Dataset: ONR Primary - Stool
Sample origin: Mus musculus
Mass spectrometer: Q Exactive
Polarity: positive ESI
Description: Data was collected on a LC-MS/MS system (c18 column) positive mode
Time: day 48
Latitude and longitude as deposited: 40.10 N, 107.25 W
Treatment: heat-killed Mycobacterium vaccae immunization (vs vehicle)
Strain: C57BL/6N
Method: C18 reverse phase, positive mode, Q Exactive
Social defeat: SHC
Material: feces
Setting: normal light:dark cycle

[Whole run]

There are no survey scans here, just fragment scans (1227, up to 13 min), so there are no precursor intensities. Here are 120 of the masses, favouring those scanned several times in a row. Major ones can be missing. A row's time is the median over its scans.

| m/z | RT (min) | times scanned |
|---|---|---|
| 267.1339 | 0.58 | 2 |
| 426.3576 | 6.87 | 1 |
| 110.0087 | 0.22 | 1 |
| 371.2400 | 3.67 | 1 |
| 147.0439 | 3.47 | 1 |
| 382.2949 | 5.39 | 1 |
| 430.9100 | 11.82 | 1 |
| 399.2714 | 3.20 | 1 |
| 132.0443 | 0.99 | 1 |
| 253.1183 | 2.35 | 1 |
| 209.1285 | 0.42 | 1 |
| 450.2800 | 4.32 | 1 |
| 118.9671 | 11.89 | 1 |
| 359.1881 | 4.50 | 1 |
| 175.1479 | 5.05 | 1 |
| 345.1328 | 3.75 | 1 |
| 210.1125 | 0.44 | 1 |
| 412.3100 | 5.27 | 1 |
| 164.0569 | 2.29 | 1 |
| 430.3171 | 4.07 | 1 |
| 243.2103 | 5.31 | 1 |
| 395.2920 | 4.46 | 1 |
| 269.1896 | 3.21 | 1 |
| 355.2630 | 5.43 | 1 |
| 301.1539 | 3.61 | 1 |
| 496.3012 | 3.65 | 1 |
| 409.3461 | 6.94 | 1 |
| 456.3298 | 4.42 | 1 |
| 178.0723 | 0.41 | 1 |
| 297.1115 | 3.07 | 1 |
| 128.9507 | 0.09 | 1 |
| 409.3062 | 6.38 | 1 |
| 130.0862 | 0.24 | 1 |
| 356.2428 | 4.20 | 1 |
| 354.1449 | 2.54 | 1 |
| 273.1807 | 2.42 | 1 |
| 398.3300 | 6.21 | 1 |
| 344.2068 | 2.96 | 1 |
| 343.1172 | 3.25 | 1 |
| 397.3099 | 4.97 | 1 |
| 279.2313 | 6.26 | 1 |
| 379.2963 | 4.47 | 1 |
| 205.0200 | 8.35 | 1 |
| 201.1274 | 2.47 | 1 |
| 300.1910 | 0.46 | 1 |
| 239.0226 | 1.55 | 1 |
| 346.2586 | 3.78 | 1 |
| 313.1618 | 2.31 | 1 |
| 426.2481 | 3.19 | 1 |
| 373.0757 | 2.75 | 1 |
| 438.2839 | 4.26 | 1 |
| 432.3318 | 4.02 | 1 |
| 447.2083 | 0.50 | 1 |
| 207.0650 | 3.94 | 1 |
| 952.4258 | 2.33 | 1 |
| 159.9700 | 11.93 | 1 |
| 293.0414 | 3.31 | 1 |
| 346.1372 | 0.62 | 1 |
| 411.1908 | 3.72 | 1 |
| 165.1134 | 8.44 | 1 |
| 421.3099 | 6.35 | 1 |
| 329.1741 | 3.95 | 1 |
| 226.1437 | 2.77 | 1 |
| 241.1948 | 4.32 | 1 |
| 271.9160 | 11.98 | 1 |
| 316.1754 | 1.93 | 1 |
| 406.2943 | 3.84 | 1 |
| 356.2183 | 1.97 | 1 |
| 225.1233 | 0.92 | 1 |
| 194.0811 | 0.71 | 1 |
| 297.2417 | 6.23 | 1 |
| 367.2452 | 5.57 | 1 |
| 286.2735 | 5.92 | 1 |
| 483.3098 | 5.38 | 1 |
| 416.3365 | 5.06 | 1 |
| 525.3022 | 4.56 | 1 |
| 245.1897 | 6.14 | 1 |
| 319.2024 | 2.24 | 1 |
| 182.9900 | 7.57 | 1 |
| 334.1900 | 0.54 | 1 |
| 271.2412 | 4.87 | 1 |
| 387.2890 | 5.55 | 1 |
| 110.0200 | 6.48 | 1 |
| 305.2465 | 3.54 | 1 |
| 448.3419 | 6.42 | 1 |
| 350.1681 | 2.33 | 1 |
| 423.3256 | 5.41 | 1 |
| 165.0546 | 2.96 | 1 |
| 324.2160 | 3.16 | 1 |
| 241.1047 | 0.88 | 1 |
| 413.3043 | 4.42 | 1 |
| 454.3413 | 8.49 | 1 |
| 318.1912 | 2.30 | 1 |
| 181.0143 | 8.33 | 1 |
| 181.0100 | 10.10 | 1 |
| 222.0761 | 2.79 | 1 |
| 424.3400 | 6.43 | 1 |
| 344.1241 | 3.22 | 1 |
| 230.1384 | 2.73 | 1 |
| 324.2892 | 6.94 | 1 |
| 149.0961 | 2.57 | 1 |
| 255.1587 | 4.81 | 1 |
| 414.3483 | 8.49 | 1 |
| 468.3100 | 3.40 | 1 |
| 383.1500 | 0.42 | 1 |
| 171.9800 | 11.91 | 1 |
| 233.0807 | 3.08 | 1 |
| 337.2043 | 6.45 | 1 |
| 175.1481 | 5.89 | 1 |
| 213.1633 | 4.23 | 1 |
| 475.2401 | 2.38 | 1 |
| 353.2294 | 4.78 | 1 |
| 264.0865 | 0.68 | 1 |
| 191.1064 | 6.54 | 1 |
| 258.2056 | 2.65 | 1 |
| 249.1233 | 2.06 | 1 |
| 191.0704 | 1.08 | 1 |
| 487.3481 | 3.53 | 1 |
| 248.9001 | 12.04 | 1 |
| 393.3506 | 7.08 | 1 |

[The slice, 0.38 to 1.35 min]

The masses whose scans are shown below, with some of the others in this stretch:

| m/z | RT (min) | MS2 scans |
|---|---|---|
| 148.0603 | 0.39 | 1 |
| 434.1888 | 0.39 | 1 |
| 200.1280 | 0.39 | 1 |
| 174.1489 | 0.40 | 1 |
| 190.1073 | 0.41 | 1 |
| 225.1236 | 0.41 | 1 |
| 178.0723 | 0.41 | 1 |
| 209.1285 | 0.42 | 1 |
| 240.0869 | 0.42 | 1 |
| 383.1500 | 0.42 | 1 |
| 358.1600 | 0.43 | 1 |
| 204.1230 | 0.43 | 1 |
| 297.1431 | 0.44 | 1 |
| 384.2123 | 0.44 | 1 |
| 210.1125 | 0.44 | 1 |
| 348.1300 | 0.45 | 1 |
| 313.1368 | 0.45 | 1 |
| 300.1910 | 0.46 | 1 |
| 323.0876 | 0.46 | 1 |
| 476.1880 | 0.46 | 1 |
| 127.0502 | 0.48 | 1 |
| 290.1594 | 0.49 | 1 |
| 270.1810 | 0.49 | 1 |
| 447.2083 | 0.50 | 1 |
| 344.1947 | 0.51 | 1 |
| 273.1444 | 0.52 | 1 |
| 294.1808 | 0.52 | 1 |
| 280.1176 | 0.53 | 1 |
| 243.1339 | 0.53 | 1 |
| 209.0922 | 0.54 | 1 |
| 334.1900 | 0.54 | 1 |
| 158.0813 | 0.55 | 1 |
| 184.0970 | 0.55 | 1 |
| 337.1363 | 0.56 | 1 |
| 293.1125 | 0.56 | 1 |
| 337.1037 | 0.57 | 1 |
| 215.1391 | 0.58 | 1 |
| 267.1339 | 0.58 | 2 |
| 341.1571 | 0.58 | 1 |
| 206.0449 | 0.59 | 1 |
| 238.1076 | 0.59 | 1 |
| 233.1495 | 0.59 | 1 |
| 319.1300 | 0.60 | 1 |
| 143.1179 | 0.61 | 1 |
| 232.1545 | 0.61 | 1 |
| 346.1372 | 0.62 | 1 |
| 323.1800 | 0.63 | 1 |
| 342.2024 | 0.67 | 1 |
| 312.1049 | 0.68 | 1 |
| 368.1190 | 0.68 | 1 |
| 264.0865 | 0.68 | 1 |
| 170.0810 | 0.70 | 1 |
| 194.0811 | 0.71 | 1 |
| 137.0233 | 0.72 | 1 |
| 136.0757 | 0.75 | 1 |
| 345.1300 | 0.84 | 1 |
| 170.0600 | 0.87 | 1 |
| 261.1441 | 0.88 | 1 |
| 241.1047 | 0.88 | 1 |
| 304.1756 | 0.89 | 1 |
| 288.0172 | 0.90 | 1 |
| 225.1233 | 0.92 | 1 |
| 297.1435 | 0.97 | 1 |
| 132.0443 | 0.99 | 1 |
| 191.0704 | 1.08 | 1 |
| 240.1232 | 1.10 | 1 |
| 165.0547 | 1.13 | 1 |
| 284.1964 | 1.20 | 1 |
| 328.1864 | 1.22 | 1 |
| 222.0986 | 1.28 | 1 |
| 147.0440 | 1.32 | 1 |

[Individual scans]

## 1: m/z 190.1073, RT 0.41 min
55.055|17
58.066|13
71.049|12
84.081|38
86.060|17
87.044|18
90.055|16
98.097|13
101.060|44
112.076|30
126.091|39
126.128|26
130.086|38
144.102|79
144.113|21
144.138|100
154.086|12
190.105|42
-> Composition C8H16NO4+; not identified further. Class: Carboxylic acids and derivatives.
Peak assignments:
154.086 = C8H12NO2+ (2 H2O lost)
144.102 = C7H14NO2+ (CH2O2 lost)
130.086 = C6H12NO2+ (C2H4O2 lost)
126.091 = C7H12NO+ (CH2O2 + H2O lost)
112.076 = C6H10NO+ (C2H6O3 lost)
101.060 = C5H9O2+ (C3H7NO2 lost)
98.097 = C6H12N+ (C2H4O4 lost)
90.055 = C3H8NO2+
87.044 = C4H7O2+
86.060 = C4H8NO+
84.081 = C5H10N+
71.049 = C4H7O+
58.066 = C3H8N+
55.055 = C4H7+

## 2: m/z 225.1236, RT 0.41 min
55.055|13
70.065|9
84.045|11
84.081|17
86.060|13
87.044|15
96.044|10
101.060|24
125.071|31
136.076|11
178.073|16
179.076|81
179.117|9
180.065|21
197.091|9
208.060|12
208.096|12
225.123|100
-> Likely formula C11H16N2O3 ([M+H]+, ion C11H17N2O3+).
Peak assignments:
225.123 = precursor
208.096 = C11H14NO3+ (NH3 lost)
197.091 = C9H13N2O3+ (C2H4 lost)
180.065 = C9H10NO3+ (C2H7N lost)
179.117 = C10H15N2O+ (CH2O2 lost)
178.073 = C9H10N2O2+•
136.076 = C8H10NO+ (C3H7NO2 lost)
125.071 = C6H9N2O+
101.060 = C5H9O2+
96.044 = C5H6NO+
87.044 = C4H7O2+
86.060 = C4H8NO+
84.081 = C5H10N+
84.045 = C4H6NO+
70.065 = C4H8N+
55.055 = C4H7+

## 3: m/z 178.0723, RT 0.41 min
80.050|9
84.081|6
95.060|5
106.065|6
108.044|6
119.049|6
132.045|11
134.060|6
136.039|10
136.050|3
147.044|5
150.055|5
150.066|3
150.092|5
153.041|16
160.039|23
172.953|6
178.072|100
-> Composition C7H8N5O+; not identified further. Possibly formed in the source.

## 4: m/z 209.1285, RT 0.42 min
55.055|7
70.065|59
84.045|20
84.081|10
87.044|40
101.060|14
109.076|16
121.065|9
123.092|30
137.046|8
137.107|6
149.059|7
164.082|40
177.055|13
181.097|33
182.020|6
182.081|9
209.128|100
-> Composition C11H17N2O2+; not identified further.
Peak assignments:
209.128 = precursor
181.097 = C9H13N2O2+ (C2H4 lost)
149.059 = C9H9O2+ (C2H8N2 lost)
137.107 = C8H13N2+ (C3H4O2 lost)
137.046 = C7H7NO2+•
123.092 = C7H11N2+ (C4H6O2 lost)
121.065 = C8H9O+ (C3H8N2O lost)
109.076 = C6H9N2+
101.060 = C5H9O2+
87.044 = C4H7O2+
84.081 = C5H10N+
84.045 = C4H6NO+
70.065 = C4H8N+
55.055 = C4H7+

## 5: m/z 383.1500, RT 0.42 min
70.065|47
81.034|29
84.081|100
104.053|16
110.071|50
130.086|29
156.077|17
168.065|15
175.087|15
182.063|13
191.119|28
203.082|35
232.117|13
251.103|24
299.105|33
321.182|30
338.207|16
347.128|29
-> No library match. No confident formula. Losses from the precursor: 2 H2O to 347.128. Small ions: 130.086 C6H12NO2+, 110.071 C5H8N3+, 84.081 C5H10N+, 81.034 C5H5O+, 70.065 C4H8N+.

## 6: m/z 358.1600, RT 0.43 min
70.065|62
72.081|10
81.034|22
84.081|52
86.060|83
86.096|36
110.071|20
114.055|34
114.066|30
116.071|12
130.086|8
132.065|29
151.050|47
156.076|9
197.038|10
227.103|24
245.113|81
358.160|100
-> Likely formula C15H23N3O7 ([M+H]+, ion C15H24N3O7+). Class: Carboxylic acids and derivatives.
Structure candidates for C15H23N3O7 [M+H]+, most likely first:
O=C(O)C1CC(O)CN1C(=O)C1CC(O)CN1C(=O)C1CC(O)CN1 0.22
CCC(=O)NCC(=O)N1CC(O)CC1C(=O)N1CC(O)CC1C(=O)O (in silico) 0.04
none of these 0.74
Peak assignments:
358.160 = precursor
245.113 = C10H17N2O5+
227.103 = C10H15N2O4+
156.076 = C6H10N3O2+
151.050 = C7H7N2O2+
132.065 = C5H10NO3+
130.086 = C6H12NO2+
116.071 = C5H10NO2+
114.066 = C4H8N3O+
114.055 = C5H8NO2+
110.071 = C5H8N3+
86.096 = C5H12N+
86.060 = C4H8NO+
84.081 = C5H10N+
81.034 = C5H5O+
72.081 = C4H10N+
70.065 = C4H8N+

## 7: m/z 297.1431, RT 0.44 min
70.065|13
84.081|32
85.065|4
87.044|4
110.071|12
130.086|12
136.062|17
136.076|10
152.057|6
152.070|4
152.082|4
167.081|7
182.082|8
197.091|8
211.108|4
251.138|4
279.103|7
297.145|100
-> Tentative composition C14H21N2O5+.
Peak assignments:
297.145 = precursor
251.138 = C13H19N2O3+ (CH2O2 lost)
211.108 = C10H15N2O3+ (C4H6O2 lost)
182.082 = C9H12NO3+
167.081 = C8H11N2O2+
152.070 = C8H10NO2+
152.057 = C7H8N2O2+•
136.076 = C8H10NO+
130.086 = C6H12NO2+
87.044 = C4H7O2+
85.065 = C5H9O+
84.081 = C5H10N+
70.065 = C4H8N+

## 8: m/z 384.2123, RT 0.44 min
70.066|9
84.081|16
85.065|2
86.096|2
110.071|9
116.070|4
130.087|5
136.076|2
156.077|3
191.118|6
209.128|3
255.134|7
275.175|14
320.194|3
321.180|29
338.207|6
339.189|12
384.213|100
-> Likely formula C18H29N3O6 ([M+H]+, ion C18H30N3O6+). Class: Carboxylic acids and derivatives.
Peak assignments:
384.213 = precursor
338.207 = C17H28N3O4+ (CH2O2 lost)
321.180 = C17H25N2O4+ (CH5NO2 lost)
275.175 = C16H23N2O2+
255.134 = C12H19N2O4+
209.128 = C11H17N2O2+
191.118 = C11H15N2O+
156.077 = C6H10N3O2+
136.076 = C8H10NO+
130.087 = C6H12NO2+
116.070 = C5H10NO2+
110.071 = C5H8N3+
86.096 = C5H12N+
85.065 = C5H9O+
84.081 = C5H10N+
70.066 = C4H8N+

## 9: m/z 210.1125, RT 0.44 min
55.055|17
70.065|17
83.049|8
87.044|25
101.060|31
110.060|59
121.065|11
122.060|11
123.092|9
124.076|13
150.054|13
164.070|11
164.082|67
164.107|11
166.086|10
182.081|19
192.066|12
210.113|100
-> Composition C11H16NO3+; not identified further.
Peak assignments:
210.113 = precursor
182.081 = C9H12NO3+ (C2H4 lost)
164.107 = C10H14NO+ (CH2O2 lost)
164.070 = C9H10NO2+ (C2H6O lost)
150.054 = C8H8NO2+ (C3H8O lost)
124.076 = C7H10NO+ (C4H6O2 lost)
122.060 = C7H8NO+ (C4H8O2 lost)
121.065 = C8H9O+ (C3H7NO2 lost)
110.060 = C6H8NO+
101.060 = C5H9O2+
87.044 = C4H7O2+
83.049 = C5H7O+
70.065 = C4H8N+
55.055 = C4H7+

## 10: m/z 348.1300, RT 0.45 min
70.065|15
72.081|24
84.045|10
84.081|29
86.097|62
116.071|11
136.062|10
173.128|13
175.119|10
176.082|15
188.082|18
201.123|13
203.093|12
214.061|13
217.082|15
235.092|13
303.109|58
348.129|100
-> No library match. No confident formula. Losses from the precursor: CH3NO to 303.109. Small ions: 116.071 C5H10NO2+, 86.097 C5H12N+, 84.081 C5H10N+, 84.045 C4H6NO+, 72.081 C4H10N+, 70.065 C4H8N+.

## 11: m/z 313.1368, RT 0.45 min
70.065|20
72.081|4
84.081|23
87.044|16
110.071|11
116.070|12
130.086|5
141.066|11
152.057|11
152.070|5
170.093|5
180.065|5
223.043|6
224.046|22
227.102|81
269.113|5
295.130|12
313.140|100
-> Tentative composition C14H21N2O6+.
Peak assignments:
313.140 = precursor
295.130 = C14H19N2O5+ (H2O lost)
269.113 = C12H17N2O5+ (C2H4O lost)
227.102 = C10H15N2O4+ (C4H6O2 lost)
180.065 = C9H10NO3+
152.070 = C8H10NO2+
141.066 = C6H9N2O2+
130.086 = C6H12NO2+
116.070 = C5H10NO2+
87.044 = C4H7O2+
84.081 = C5H10N+
72.081 = C4H10N+
70.065 = C4H8N+

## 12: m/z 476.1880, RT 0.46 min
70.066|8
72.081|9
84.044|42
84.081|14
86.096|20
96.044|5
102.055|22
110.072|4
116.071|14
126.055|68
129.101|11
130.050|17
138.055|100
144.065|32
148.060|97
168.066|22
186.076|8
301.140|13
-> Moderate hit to (anNAM)-Ae, CC(=O)NC1C2OCC(O2)C(O)C1OC(C)C(=O)NC(C)C(=O)NC(CCC(=O)O)C(=O)O; C19H29N3O11 as [M+H]+. The formula is firmer than the structure.
Peak assignments:
301.140 = C13H21N2O6+
186.076 = C8H12NO4+
168.066 = C8H10NO3+
148.060 = C5H10NO4+
144.065 = C6H10NO3+
138.055 = C7H8NO2+
130.050 = C5H8NO3+
129.101 = C6H13N2O+
126.055 = C6H8NO2+
116.071 = C5H10NO2+
102.055 = C4H8NO2+
84.081 = C5H10N+

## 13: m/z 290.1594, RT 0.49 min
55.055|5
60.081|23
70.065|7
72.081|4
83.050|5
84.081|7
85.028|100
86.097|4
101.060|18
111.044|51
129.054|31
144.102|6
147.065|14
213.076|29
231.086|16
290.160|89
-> [M+H]+ of CAR 6:1;O2, C13H23NO6; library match, given at the level the spectrum supports. Compound class: acylcarnitine.
Peak assignments:
290.160 = precursor
231.086 = C10H15O6+ (C3H9N lost)
213.076 = C10H13O5+
144.102 = C7H14NO2+
129.054 = C6H9O3+
111.044 = C6H7O2+
101.060 = C5H9O2+
85.028 = C4H5O2+
83.050 = C5H7O+
60.081 = C3H10N+
55.055 = C4H7+

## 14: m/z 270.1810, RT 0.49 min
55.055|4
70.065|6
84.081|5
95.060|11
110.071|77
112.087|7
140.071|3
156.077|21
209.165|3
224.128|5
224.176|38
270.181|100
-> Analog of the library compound (CCCCCCCCC(=O)NC(Cc1c[nH]cn1)C(=O)O); mass difference -26.0157, -C2H2. Likely C13H23N3O3, observed as [M+H]+. Likely change: C2H2 fewer. The scaffold is a hypothesis.
Peak assignments:
270.181 = precursor
224.176 = C12H22N3O+ (CH2O2 lost)
209.165 = C12H21N2O+ (CH3NO2 lost)
156.077 = C6H10N3O2+
112.087 = C5H10N3+
110.071 = C5H8N3+
95.060 = C5H7N2+
84.081 = C5H10N+
70.065 = C4H8N+
55.055 = C4H7+

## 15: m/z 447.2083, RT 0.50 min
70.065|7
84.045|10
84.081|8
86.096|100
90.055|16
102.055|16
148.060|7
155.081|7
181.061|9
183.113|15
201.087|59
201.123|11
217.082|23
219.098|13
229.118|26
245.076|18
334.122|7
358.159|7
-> Likely formula C18H30N4O9 ([M+H]+, ion C18H31N4O9+). Class: Polypeptides.
Structure candidates for C18H30N4O9 [M+H]+, most likely first:
CCC(C)C(N)C(=O)NC(CC(=O)O)C(=O)NC(CCC(=O)O)C(=O)NC(C)C(=O)O (in silico) 0.15
none of these 0.85
Peak assignments:
358.159 = C15H24N3O7+ (C3H7NO2 lost)
245.076 = C9H13N2O6+
229.118 = C10H17N2O4+
219.098 = C8H15N2O5+
217.082 = C8H13N2O5+
201.123 = C9H17N2O3+
201.087 = C8H13N2O4+
183.113 = C9H15N2O2+
181.061 = C8H9N2O3+
155.081 = C7H11N2O2+
148.060 = C5H10NO4+
102.055 = C4H8NO2+
90.055 = C3H8NO2+
86.096 = C5H12N+
84.081 = C5H10N+
84.045 = C4H6NO+
70.065 = C4H8N+

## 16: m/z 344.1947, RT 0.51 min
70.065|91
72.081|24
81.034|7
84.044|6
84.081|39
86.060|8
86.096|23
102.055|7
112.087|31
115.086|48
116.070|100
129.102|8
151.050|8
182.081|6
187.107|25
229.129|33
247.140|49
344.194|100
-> Tentative composition C14H26N5O5+.
Peak assignments:
344.194 = precursor
247.140 = C9H19N4O4+ (C5H7NO lost)
229.129 = C9H17N4O3+
187.107 = C8H15N2O3+
182.081 = C9H12NO3+
151.050 = C7H7N2O2+
129.102 = C6H13N2O+
116.070 = C5H10NO2+
115.086 = C5H11N2O+
112.087 = C5H10N3+
102.055 = C4H8NO2+
86.096 = C5H12N+
86.060 = C4H8NO+
84.081 = C5H10N+
84.044 = C4H6NO+
81.034 = C5H5O+
72.081 = C4H10N+
70.065 = C4H8N+

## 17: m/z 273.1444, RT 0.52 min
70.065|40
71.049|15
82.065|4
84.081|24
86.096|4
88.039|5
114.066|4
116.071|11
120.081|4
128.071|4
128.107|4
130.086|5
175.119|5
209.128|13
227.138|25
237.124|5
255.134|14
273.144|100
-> Likely formula C12H20N2O5 ([M+H]+, ion C12H21N2O5+). Class: Carboxylic acids and derivatives.
Peak assignments:
273.144 = precursor
255.134 = C12H19N2O4+ (H2O lost)
237.124 = C12H17N2O3+ (2 H2O lost)
227.138 = C11H19N2O3+ (CH2O2 lost)
209.128 = C11H17N2O2+ (CH2O2 + H2O lost)
130.086 = C6H12NO2+
128.107 = C7H14NO+
128.071 = C6H10NO2+
120.081 = C8H10N+
116.071 = C5H10NO2+
88.039 = C3H6NO2+
86.096 = C5H12N+
84.081 = C5H10N+
82.065 = C5H8N+
71.049 = C4H7O+
70.065 = C4H8N+

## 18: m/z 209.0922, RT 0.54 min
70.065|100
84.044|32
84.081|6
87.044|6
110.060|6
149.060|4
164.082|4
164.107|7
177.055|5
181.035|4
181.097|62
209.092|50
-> Composition C10H13N2O3+; not identified further.
Structure candidates, most likely first:
1,7-diazatricyclo[7.3.0.03,7]dodecane-2,6,8-trione, O=C1C2CCC(=O)N2C(=O)C2CCCN12 as [M+H]+ 0.24
Cyclo(Pro-Glu), O=C(O)CCC1NC(=O)C2CCCN2C1=O as [M+H-H2O]+ 0.06
PyroGlu-Pro, O=C1CCC(C(=O)N2CCCC2C(=O)O)N1 as [M+H-H2O]+ 0.03
none of these 0.67
Peak assignments:
209.092 = precursor
181.097 = C9H13N2O2+ (CO lost)
149.060 = C9H9O2+ (CH4N2O lost)
110.060 = C6H8NO+ (C4H5NO2 lost)
87.044 = C4H7O2+
84.081 = C5H10N+
84.044 = C4H6NO+
70.065 = C4H8N+

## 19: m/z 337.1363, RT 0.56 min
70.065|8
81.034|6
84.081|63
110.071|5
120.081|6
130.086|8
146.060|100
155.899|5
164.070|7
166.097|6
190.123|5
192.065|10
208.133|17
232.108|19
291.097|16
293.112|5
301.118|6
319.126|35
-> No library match. Candidate ion formulas, none certain: C14H22N2NaO6+ 0.21. Losses from the precursor: H2O to 319.126. Small ions: 166.097 C8H12N3O+, 130.086 C6H12NO2+, 120.081 C8H10N+, 110.071 C5H8N3+, 84.081 C5H10N+, 81.034 C5H5O+, 70.065 C4H8N+.

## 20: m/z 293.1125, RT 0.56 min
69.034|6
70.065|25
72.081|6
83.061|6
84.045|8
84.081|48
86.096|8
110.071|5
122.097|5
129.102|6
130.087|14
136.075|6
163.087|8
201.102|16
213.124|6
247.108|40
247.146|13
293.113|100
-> Likely formula C14H16N2O5 ([M+H]+, ion C14H17N2O5+). Class: Carboxylic acids and derivatives.
Peak assignments:
293.113 = precursor
247.108 = C13H15N2O3+ (CH2O2 lost)
201.102 = C12H13N2O+ (C2H4O4 lost)
163.087 = C9H11N2O+
136.075 = C8H10NO+
130.087 = C6H12NO2+
129.102 = C6H13N2O+
122.097 = C8H12N+
86.096 = C5H12N+
84.081 = C5H10N+
84.045 = C4H6NO+
83.061 = C4H7N2+
72.081 = C4H10N+
70.065 = C4H8N+
69.034 = C4H5O+

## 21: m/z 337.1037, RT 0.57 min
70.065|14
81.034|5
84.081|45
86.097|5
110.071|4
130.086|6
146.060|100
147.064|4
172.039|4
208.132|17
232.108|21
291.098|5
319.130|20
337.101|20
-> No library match. No confident formula. Small ions: 130.086 C6H12NO2+, 84.081 C5H10N+, 81.034 C5H5O+, 70.065 C4H8N+.

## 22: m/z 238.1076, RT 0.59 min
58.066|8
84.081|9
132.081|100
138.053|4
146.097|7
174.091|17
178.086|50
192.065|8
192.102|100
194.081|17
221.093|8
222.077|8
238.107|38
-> Likely formula C12H15NO4 ([M+H]+, ion C12H16NO4+). Class: Carboxylic acids and derivatives.
Structure candidates for C12H15NO4 [M+H]+, most likely first:
2-(2-carboxyethylamino)-3-phenylpropanoic acid, O=C(O)CCNC(Cc1ccccc1)C(=O)O (in silico) 0.22
none of these 0.78
Peak assignments:
238.107 = precursor
222.077 = C11H12NO4+ (CH4 lost)
194.081 = C10H12NO3+ (C2H4O lost)
192.102 = C11H14NO2+ (CH2O2 lost)
192.065 = C10H10NO3+ (C2H6O lost)
178.086 = C10H12NO2+ (C2H4O2 lost)
174.091 = C11H12NO+ (CH2O2 + H2O lost)
146.097 = C10H12N+ (C2H4O4 lost)
132.081 = C9H10N+
84.081 = C5H10N+
58.066 = C3H8N+

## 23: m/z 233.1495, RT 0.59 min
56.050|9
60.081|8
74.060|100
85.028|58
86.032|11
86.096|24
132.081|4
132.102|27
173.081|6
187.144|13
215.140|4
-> Likely formula C10H20N2O4 ([M+H]+, ion C10H21N2O4+). Class: Carboxylic acids and derivatives.
Peak assignments:
215.140 = C10H19N2O3+ (H2O lost)
187.144 = C9H19N2O2+ (CH2O2 lost)
173.081 = C8H13O4+ (C2H8N2 lost)
132.102 = C6H14NO2+
132.081 = C9H10N+
86.096 = C5H12N+
85.028 = C4H5O2+
74.060 = C3H8NO+
60.081 = C3H10N+
56.050 = C3H6N+

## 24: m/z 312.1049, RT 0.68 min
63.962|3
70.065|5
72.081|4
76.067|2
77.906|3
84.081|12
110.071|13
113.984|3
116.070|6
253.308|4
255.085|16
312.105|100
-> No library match. No confident formula. Small ions: 116.070 C5H10NO2+, 110.071 C5H8N3+, 84.081 C5H10N+, 72.081 C4H10N+, 70.065 C4H8N+.

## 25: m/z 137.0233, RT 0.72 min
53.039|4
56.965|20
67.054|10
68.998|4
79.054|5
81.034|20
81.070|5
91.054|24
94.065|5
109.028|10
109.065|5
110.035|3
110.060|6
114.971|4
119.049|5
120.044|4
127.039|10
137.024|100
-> Composition C7H5O3+; not identified further.

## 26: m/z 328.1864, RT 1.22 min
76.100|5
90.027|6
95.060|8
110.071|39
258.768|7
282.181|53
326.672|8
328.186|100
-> Tentative composition C15H26N3O5+.
Peak assignments:
328.186 = precursor
282.181 = C14H24N3O3+ (CH2O2 lost)
110.071 = C5H8N3+
95.060 = C5H7N2+

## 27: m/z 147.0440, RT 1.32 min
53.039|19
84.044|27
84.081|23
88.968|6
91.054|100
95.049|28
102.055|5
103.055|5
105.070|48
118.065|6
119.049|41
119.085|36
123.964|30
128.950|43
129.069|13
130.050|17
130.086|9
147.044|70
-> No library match. No confident formula. Losses from the precursor: CO to 119.049. Small ions: 91.054 C7H7+, 84.081 C5H10N+, 84.044 C4H6NO+, 53.039 C4H5+.

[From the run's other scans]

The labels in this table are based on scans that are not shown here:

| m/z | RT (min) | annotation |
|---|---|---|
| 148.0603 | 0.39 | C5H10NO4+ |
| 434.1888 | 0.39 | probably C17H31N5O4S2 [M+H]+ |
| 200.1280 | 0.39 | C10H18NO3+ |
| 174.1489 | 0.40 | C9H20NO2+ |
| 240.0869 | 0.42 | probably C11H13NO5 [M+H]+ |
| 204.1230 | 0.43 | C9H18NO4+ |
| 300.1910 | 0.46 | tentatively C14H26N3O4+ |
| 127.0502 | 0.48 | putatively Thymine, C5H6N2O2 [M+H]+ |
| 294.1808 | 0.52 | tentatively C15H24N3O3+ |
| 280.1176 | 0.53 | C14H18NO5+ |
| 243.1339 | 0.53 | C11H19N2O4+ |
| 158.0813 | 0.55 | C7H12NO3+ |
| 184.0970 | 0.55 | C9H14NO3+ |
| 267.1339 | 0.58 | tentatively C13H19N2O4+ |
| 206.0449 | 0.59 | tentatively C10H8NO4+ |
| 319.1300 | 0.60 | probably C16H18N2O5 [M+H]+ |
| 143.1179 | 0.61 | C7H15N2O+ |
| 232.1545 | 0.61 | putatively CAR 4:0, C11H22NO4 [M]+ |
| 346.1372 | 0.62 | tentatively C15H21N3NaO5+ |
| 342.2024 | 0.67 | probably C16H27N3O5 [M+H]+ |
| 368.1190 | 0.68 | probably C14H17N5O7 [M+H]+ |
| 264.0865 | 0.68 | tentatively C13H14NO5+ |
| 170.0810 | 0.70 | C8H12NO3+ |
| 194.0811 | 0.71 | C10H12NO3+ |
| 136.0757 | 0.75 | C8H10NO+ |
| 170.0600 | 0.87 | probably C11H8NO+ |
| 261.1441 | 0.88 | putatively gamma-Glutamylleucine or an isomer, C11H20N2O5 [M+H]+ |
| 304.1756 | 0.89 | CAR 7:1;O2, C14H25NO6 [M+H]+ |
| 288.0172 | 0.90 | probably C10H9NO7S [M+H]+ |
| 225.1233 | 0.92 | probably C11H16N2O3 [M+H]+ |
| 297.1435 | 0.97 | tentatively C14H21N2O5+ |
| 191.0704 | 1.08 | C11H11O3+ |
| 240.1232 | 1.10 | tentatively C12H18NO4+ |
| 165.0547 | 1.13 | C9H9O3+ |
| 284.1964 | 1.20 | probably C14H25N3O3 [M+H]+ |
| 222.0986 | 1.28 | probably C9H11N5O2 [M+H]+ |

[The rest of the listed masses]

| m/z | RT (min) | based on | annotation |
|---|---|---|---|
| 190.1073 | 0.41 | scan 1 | C8H16NO4+ |
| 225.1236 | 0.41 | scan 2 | probably C11H16N2O3 [M+H]+ |
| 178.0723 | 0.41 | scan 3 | probably C7H8N5O+ |
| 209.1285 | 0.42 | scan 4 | C11H17N2O2+ |
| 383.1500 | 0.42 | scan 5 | unknown |
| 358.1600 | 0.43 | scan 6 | probably C15H23N3O7 [M+H]+ |
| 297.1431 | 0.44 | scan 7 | tentatively C14H21N2O5+ |
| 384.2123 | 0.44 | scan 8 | probably C18H29N3O6 [M+H]+ |
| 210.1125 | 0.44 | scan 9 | C11H16NO3+ |
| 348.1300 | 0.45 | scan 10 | unknown |
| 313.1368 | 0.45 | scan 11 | tentatively C14H21N2O6+ |
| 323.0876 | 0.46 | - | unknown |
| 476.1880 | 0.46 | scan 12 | tentatively (anNAM)-Ae or an isomer, C19H29N3O11 [M+H]+ |
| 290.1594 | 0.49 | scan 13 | putatively CAR 6:1;O2, C13H23NO6 [M+H]+ |
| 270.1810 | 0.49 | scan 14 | probably C13H23N3O3 [M+H]+ |
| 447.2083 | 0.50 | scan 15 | probably C18H30N4O9 [M+H]+ |
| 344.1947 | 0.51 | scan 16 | tentatively C14H26N5O5+ |
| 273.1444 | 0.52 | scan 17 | probably C12H20N2O5 [M+H]+ |
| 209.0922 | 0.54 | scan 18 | C10H13N2O3+ |
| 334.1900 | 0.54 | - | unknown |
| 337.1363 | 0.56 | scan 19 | unknown |
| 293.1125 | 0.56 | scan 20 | probably C14H16N2O5 [M+H]+ |
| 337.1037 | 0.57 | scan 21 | unknown |
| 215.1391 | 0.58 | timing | probably [M+H-H2O]+ of the molecule that gives 233.1495 (C10H20N2O4) |
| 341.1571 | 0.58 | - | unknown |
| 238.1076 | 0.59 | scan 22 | probably C12H15NO4 [M+H]+ |
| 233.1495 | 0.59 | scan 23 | probably C10H20N2O4 [M+H]+ |
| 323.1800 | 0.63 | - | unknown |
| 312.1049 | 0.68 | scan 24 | unknown |
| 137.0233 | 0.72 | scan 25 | probably C7H5O3+ |
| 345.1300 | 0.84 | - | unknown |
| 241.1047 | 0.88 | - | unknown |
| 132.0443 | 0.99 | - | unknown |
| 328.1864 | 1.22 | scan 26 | tentatively C15H26N3O5+ |
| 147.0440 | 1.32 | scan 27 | unknown |

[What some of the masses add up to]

- At 0.59 min, 2 masses probably come from one molecule, C10H20N2O4: 233.1495 [M+H]+ and 215.1391 [M+H-H2O]+.